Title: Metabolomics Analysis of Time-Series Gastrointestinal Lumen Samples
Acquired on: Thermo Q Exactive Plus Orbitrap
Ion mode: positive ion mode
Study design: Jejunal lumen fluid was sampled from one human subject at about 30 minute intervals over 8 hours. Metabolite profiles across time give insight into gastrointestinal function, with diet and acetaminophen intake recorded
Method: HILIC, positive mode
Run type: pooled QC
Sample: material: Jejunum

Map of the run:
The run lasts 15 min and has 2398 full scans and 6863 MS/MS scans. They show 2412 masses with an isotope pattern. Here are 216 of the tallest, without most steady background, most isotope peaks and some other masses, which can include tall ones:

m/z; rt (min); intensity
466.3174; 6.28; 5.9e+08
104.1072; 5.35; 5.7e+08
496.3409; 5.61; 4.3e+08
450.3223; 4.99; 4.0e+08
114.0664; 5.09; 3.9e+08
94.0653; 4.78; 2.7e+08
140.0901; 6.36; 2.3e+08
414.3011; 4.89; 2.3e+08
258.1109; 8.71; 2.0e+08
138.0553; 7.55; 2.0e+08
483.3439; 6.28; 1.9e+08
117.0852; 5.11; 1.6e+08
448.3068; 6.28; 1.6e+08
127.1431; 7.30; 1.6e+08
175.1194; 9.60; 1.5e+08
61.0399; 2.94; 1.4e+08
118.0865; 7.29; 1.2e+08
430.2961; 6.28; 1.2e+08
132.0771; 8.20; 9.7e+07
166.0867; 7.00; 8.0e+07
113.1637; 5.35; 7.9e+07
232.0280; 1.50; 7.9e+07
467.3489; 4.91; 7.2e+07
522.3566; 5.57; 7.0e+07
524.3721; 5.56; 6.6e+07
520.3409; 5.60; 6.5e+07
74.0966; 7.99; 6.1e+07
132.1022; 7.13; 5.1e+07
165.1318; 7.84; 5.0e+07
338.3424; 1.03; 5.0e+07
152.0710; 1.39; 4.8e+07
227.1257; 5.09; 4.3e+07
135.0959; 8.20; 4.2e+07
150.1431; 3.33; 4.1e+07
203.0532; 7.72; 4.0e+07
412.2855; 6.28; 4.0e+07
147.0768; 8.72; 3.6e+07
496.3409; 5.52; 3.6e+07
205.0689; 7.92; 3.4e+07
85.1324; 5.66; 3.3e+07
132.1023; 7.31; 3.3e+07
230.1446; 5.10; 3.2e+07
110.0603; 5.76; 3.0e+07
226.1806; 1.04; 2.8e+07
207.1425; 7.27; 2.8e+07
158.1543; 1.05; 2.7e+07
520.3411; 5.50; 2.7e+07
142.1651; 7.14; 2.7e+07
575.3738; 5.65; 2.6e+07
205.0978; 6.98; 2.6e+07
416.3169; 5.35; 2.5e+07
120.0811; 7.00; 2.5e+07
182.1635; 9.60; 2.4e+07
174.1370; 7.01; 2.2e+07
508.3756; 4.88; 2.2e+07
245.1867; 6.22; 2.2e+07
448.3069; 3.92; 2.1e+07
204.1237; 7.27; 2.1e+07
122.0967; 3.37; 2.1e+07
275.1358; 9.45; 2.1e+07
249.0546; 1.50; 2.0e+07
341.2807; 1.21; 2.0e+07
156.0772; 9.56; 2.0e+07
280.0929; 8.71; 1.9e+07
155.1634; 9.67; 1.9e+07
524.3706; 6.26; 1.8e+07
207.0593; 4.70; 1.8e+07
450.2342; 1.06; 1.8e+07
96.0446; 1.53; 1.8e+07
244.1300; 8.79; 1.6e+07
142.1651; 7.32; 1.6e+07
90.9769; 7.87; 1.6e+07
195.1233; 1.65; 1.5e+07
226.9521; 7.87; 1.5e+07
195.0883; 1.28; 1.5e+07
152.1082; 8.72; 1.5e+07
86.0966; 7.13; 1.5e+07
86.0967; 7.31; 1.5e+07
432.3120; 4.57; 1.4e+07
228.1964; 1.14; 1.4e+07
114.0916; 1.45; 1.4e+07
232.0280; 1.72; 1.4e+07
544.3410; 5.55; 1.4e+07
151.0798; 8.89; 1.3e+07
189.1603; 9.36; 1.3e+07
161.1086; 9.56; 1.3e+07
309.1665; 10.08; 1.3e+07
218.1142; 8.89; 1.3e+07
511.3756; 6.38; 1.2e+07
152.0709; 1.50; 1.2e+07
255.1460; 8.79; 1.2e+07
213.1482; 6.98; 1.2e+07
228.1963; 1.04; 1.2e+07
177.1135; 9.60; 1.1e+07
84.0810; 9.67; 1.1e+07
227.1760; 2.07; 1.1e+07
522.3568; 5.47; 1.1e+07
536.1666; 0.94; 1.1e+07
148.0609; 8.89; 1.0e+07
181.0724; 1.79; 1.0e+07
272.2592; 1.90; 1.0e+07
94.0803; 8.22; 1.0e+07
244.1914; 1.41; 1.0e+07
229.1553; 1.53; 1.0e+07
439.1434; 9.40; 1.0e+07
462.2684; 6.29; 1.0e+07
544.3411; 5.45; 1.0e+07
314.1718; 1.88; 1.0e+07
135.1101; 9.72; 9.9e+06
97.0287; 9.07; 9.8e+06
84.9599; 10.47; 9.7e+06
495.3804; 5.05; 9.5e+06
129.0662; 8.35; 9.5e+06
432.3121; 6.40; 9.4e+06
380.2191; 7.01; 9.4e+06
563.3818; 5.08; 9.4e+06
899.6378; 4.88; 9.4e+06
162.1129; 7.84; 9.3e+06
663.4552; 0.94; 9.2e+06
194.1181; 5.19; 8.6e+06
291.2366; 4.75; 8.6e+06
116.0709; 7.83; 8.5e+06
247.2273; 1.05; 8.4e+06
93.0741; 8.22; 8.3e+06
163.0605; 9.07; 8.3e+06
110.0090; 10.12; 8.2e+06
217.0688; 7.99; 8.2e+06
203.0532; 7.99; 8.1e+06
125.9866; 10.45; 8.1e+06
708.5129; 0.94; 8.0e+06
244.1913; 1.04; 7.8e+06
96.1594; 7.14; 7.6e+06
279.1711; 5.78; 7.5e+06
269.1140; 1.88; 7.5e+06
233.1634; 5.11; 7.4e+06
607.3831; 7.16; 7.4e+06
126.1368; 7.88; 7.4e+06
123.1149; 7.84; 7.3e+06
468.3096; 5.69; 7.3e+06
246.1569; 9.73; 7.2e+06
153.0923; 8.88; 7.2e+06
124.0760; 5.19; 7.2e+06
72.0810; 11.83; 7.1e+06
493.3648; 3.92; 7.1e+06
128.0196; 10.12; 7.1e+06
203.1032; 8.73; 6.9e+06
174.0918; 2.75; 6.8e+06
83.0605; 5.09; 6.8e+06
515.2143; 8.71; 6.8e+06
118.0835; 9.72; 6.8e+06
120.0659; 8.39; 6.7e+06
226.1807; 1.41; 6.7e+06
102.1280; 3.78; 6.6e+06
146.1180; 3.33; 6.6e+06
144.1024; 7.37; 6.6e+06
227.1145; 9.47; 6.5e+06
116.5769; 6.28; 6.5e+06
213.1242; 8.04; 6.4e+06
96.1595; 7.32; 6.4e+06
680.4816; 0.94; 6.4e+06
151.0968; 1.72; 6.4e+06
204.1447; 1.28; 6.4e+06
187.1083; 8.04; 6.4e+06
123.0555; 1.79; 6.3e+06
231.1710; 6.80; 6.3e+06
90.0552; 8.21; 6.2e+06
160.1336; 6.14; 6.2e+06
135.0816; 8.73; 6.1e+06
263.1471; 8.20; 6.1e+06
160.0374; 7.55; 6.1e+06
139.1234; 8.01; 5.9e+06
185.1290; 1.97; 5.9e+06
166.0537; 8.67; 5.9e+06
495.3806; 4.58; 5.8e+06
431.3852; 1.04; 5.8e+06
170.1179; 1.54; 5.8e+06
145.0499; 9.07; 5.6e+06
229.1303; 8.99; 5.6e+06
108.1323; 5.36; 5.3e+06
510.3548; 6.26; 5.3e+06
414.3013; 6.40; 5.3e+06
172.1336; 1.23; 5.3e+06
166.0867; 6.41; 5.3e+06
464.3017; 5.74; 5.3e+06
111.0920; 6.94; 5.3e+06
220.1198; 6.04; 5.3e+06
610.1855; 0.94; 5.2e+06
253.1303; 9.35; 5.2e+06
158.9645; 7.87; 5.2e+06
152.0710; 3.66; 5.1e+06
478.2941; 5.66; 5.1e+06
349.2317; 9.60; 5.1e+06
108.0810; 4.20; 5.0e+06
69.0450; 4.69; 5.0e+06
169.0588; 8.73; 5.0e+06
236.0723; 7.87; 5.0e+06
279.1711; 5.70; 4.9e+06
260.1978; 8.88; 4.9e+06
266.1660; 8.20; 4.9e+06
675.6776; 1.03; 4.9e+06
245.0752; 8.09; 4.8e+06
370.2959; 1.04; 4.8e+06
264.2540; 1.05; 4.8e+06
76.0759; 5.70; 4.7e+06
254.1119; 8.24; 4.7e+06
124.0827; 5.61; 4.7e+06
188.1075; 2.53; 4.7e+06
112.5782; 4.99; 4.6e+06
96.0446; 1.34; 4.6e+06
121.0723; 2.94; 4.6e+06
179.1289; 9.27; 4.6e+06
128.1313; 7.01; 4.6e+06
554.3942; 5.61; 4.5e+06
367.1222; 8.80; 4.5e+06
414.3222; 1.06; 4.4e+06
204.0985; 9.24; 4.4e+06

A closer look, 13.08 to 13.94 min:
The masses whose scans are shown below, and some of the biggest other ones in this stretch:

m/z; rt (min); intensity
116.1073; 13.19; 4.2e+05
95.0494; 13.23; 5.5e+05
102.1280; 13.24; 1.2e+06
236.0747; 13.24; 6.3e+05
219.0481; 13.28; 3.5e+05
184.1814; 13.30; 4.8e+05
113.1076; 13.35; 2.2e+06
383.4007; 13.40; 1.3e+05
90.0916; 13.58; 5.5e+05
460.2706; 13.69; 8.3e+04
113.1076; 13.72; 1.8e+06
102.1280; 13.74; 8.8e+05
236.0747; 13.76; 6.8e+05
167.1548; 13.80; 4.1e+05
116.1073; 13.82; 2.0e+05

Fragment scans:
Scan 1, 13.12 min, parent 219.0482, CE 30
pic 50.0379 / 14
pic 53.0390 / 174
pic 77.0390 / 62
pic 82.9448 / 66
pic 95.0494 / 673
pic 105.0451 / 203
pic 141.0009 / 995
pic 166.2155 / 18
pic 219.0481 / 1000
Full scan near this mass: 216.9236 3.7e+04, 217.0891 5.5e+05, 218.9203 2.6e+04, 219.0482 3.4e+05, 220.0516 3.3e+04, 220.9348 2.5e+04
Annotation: Ion C12H11O2S+, likely [M+H]+ of C12H10O2S; structure open. Confidence 1.00. Likely class: Benzene and substituted derivatives.
Ranked candidates for C12H10O2S [M+H]+: Diphenylsulfone, O=S(=O)(c1ccccc1)c1ccccc1, p=0.47; none of these, p=0.53
Peaks: 219.0481: C12H11O2S+ precursor; 141.0009: C6H5O2S+ loss of C6H6; 95.0494: C6H7O+; 77.0390: C6H5+; 53.0390: C4H5+

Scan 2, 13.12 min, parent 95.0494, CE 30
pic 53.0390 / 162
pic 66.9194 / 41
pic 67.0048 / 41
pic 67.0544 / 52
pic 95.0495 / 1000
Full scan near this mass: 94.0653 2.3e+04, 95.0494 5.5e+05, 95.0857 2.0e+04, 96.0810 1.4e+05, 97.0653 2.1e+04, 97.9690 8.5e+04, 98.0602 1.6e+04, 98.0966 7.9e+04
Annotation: Composition C6H7O+; not identified further. Confidence 1.00.
Ranked candidates for C6H6O [M+H]+: Phenol, Oc1ccccc1, p=0.32; bicyclo[2.2.0]hex-5-en-2-one, O=C1CC2C=CC12, p=0.12; hex-5-en-3-yn-2-one, C=CC#CC(C)=O, p=0.06; none of these, p=0.50
Peaks: 95.0495: C6H7O+ precursor; 67.0544: C5H7+ loss of CO; 53.0390: C4H5+ loss of C2H2O

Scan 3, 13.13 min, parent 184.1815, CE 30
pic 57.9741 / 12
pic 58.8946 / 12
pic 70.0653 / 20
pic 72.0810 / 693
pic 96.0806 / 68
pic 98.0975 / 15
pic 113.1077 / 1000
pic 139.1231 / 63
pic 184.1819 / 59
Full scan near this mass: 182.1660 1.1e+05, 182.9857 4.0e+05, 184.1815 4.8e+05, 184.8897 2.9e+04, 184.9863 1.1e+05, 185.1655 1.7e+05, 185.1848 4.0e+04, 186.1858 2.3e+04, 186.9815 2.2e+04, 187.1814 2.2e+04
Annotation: Composition C10H22N3+; not identified further. Confidence 1.00.
Peaks: 184.1819: C10H22N3+ precursor; 139.1231: C8H15N2+ loss of C2H7N; 113.1077: C6H13N2+ loss of C4H9N; 96.0806: C6H10N+ loss of C4H12N2; 72.0810: C4H10N+

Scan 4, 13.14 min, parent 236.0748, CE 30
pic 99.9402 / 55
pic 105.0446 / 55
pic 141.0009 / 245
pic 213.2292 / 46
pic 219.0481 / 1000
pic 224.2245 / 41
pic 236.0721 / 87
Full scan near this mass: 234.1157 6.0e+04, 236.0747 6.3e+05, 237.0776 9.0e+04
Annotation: [M+NH4]+ of C12H10O2S: Diphenylsulfone, O=S(=O)(c1ccccc1)c1ccccc1, or an isomer much like it. Confidence 0.95. Likely class: Benzene and substituted derivatives.
Ranked candidates for C12H10O2S [M+NH4]+: Diphenylsulfone, O=S(=O)(c1ccccc1)c1ccccc1, p=0.48; none of these, p=0.52
Peaks: 236.0721: C12H14NO2S+ precursor; 219.0481: C12H11O2S+ loss of NH3; 141.0009: C6H5O2S+ loss of C6H9N

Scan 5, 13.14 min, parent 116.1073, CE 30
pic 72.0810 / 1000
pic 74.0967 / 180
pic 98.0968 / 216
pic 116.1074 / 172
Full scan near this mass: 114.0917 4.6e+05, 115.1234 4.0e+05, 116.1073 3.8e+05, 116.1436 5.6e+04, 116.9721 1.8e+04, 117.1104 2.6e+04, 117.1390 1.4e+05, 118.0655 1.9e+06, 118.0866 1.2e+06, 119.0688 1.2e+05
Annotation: Composition C6H14NO+; not identified further. Confidence 1.00.
Peaks: 116.1074: C6H14NO+ precursor; 98.0968: C6H12N+ loss of H2O; 74.0967: C4H12N+ loss of C2H2O; 72.0810: C4H10N+ loss of C2H4O

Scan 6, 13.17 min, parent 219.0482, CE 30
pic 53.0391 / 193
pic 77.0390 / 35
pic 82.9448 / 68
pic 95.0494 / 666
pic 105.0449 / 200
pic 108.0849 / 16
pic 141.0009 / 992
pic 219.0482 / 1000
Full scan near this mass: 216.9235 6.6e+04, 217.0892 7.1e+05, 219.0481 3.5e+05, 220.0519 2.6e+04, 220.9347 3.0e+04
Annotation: Ion C12H11O2S+, likely [M+H]+ of C12H10O2S; structure open. Confidence 1.00. Likely class: Benzene and substituted derivatives.
Ranked candidates for C12H10O2S [M+H]+: Diphenylsulfone, O=S(=O)(c1ccccc1)c1ccccc1, p=0.47; none of these, p=0.53
Peaks: 219.0482: C12H11O2S+ precursor; 141.0009: C6H5O2S+ loss of C6H6; 95.0494: C6H7O+; 53.0391: C4H5+

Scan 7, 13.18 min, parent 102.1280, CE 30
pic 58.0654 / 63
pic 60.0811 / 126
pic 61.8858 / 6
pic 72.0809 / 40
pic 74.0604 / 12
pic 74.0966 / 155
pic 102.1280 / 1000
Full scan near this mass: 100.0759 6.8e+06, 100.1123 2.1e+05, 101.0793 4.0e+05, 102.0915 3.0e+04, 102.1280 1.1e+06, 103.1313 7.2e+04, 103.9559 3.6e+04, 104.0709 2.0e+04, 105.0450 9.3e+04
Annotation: Composition C6H16N+; not identified further. Confidence 1.00.
Peaks: 102.1280: C6H16N+ precursor; 74.0966: C4H12N+ loss of C2H4; 72.0809: C4H10N+ loss of C2H6; 60.0811: C3H10N+ loss of C3H6; 58.0654: C3H8N+ loss of C3H8

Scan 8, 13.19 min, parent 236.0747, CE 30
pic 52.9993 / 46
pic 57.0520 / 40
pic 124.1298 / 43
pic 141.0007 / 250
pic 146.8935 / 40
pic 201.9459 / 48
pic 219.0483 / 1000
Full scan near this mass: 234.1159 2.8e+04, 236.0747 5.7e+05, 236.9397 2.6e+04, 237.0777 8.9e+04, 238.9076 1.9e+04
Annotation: Composition C12H14NO2S+; not identified further. Confidence 0.96.
Peaks: 219.0483: C12H11O2S+ loss of NH3; 141.0007: C6H5O2S+ loss of C6H9N

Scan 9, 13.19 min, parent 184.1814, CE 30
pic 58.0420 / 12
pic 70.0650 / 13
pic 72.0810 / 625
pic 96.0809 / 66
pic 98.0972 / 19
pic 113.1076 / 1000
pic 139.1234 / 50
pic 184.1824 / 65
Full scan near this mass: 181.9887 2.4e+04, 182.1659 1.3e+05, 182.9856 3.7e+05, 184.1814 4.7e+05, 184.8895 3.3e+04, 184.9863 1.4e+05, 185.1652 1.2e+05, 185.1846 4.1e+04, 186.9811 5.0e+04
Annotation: Composition C10H22N3+; not identified further. Confidence 1.00.
Peaks: 184.1824: C10H22N3+ precursor; 139.1234: C8H15N2+ loss of C2H7N; 113.1076: C6H13N2+ loss of C4H9N; 96.0809: C6H10N+ loss of C4H12N2; 72.0810: C4H10N+

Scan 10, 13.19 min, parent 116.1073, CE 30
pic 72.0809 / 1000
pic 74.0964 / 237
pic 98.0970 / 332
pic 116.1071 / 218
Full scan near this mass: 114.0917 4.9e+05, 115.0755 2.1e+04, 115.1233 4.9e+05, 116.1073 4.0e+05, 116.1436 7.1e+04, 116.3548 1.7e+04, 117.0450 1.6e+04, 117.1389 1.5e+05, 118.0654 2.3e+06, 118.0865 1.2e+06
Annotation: Composition C6H14NO+; not identified further. Confidence 1.00.
Peaks: 116.1071: C6H14NO+ precursor; 98.0970: C6H12N+ loss of H2O; 74.0964: C4H12N+ loss of C2H2O; 72.0809: C4H10N+ loss of C2H4O

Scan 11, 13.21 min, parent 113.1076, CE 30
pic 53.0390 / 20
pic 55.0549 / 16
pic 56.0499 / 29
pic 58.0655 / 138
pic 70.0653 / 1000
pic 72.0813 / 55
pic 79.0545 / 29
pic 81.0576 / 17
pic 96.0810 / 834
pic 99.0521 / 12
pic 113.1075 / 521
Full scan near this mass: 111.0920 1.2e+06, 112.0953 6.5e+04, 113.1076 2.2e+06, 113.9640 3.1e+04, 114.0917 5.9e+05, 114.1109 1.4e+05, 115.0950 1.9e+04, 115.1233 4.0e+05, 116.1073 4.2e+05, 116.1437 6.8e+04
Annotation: Composition C6H13N2+; not identified further. Confidence 1.00.
Peaks: 113.1075: C6H13N2+ precursor; 96.0810: C6H10N+ loss of NH3; 72.0813: C4H10N+ loss of C2H3N; 70.0653: C4H8N+ loss of C2H5N; 58.0655: C3H8N+ loss of C3H5N

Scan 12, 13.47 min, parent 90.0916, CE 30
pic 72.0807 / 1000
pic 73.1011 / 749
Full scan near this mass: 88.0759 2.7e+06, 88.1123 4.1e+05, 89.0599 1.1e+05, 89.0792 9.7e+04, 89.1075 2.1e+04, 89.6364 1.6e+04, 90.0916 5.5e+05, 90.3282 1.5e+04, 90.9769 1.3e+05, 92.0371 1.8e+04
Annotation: Ion C4H12NO+, likely [M+H]+ of C4H11NO; structure open. Confidence 0.96.
Ranked candidates for C4H11NO [M+H]+: Dimethylethanolamine, CN(C)CCO, p=0.21; 2-(ethylamino)ethanol, CCNCCO, p=0.04; none of these, p=0.75
Peaks: 72.0807: C4H10N+ loss of H2O

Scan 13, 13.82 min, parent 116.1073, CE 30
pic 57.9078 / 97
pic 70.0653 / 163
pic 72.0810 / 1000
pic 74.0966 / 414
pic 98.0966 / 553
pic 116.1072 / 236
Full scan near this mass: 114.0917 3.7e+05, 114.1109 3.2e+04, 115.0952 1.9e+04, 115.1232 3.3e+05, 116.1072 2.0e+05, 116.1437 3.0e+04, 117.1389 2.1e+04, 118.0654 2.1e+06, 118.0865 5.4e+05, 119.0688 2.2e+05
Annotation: Composition C6H14NO+; not identified further. Confidence 1.00.
Peaks: 116.1072: C6H14NO+ precursor; 98.0966: C6H12N+ loss of H2O; 74.0966: C4H12N+ loss of C2H2O; 72.0810: C4H10N+ loss of C2H4O; 70.0653: C4H8N+ loss of C2H6O

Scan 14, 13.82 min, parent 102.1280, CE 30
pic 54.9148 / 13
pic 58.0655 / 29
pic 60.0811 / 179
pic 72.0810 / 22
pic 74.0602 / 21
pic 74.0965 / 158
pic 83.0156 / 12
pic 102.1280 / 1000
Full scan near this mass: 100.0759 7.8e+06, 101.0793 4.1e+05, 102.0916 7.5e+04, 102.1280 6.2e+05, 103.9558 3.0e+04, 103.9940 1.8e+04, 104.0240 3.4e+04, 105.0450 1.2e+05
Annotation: Composition C6H16N+; not identified further. Confidence 1.00. Likely class: Organonitrogen compounds.
Peaks: 102.1280: C6H16N+ precursor; 74.0965: C4H12N+ loss of C2H4; 72.0810: C4H10N+ loss of C2H6; 60.0811: C3H10N+ loss of C3H6; 58.0655: C3H8N+ loss of C3H8

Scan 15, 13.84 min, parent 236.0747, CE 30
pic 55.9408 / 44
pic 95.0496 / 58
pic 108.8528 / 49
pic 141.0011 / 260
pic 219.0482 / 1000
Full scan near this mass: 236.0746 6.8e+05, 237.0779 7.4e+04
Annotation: Diphenylsulfone, O=S(=O)(c1ccccc1)c1ccccc1; C12H10O2S, [M+NH4]+. No standard was run. Confidence 0.95. Likely class: Benzene and substituted derivatives.
Ranked candidates for C12H10O2S [M+NH4]+: Diphenylsulfone, O=S(=O)(c1ccccc1)c1ccccc1, p=0.95; none of these, p=0.05
Peaks: 219.0482: C12H11O2S+ loss of NH3; 141.0011: C6H5O2S+ (*S(=O)(=O)c1ccccc1); 95.0496: C6H7O+

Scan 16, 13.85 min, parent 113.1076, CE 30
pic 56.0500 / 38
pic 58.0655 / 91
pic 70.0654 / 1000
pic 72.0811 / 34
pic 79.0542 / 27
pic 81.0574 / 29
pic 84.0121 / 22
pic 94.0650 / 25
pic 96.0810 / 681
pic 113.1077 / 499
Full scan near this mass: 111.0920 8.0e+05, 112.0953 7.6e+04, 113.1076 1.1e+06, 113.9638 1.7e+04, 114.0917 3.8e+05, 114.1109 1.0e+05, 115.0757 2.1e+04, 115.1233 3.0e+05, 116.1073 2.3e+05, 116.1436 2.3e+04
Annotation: Composition C6H13N2+; not identified further. Confidence 1.00.
Peaks: 113.1077: C6H13N2+ precursor; 96.0810: C6H10N+ loss of NH3; 70.0654: C4H8N+ loss of C2H5N; 58.0655: C3H8N+ loss of C3H5N

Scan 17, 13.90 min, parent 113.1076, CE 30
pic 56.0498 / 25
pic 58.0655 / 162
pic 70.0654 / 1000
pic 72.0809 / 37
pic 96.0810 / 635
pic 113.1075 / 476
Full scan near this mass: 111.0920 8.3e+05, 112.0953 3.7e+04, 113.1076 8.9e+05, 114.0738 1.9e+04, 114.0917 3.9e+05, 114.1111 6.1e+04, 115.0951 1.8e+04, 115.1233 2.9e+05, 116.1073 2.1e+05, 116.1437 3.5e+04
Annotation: Ion C6H13N2+, likely [M+H]+ of C6H12N2; structure open. Confidence 0.96.
Peaks: 113.1075: C6H13N2+ precursor; 96.0810: C6H10N+ loss of NH3; 70.0654: C4H8N+ loss of C2H5N; 58.0655: C3H8N+ loss of C3H5N

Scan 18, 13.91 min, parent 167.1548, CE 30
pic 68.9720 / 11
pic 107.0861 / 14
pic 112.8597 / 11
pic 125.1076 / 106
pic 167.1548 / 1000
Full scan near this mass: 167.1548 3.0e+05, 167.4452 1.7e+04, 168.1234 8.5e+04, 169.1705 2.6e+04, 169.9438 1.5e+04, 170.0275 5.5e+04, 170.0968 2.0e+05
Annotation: Composition C10H19N2+; not identified further. Confidence 0.99.
Peaks: 167.1548: C10H19N2+ precursor; 125.1076: C7H13N2+ loss of C3H6; 107.0861: C8H11+ loss of C2H8N2

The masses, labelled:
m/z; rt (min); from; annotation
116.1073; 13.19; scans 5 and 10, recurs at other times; C6H14NO+ (perhaps background, or a peak's tail)
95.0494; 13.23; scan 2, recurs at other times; C6H7O+ (perhaps background, or a peak's tail)
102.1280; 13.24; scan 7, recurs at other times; C6H16N+ (perhaps background, or a peak's tail)
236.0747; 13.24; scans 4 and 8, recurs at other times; Diphenylsulfone or an isomer, C12H10O2S [M+NH4]+, usually a lab contaminant (perhaps background, or a peak's tail)
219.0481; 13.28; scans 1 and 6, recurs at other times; probably C12H10O2S [M+H]+ (perhaps background, or a peak's tail)
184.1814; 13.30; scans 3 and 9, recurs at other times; C10H22N3+ (perhaps background, or a peak's tail)
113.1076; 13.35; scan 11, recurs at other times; C6H13N2+ (perhaps background, or a peak's tail)
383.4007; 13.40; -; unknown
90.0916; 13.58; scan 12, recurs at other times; probably C4H11NO [M+H]+ (perhaps background, or a peak's tail)
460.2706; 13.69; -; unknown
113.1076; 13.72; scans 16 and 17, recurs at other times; probably C6H12N2 [M+H]+ (perhaps background, or a peak's tail)
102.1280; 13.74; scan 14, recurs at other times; C6H16N+ (perhaps background, or a peak's tail)
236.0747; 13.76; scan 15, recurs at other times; Diphenylsulfone, C12H10O2S [M+NH4]+, usually a lab contaminant (perhaps background, or a peak's tail)
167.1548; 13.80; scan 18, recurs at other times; C10H19N2+ (perhaps background, or a peak's tail)
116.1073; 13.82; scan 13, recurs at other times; C6H14NO+ (perhaps background, or a peak's tail)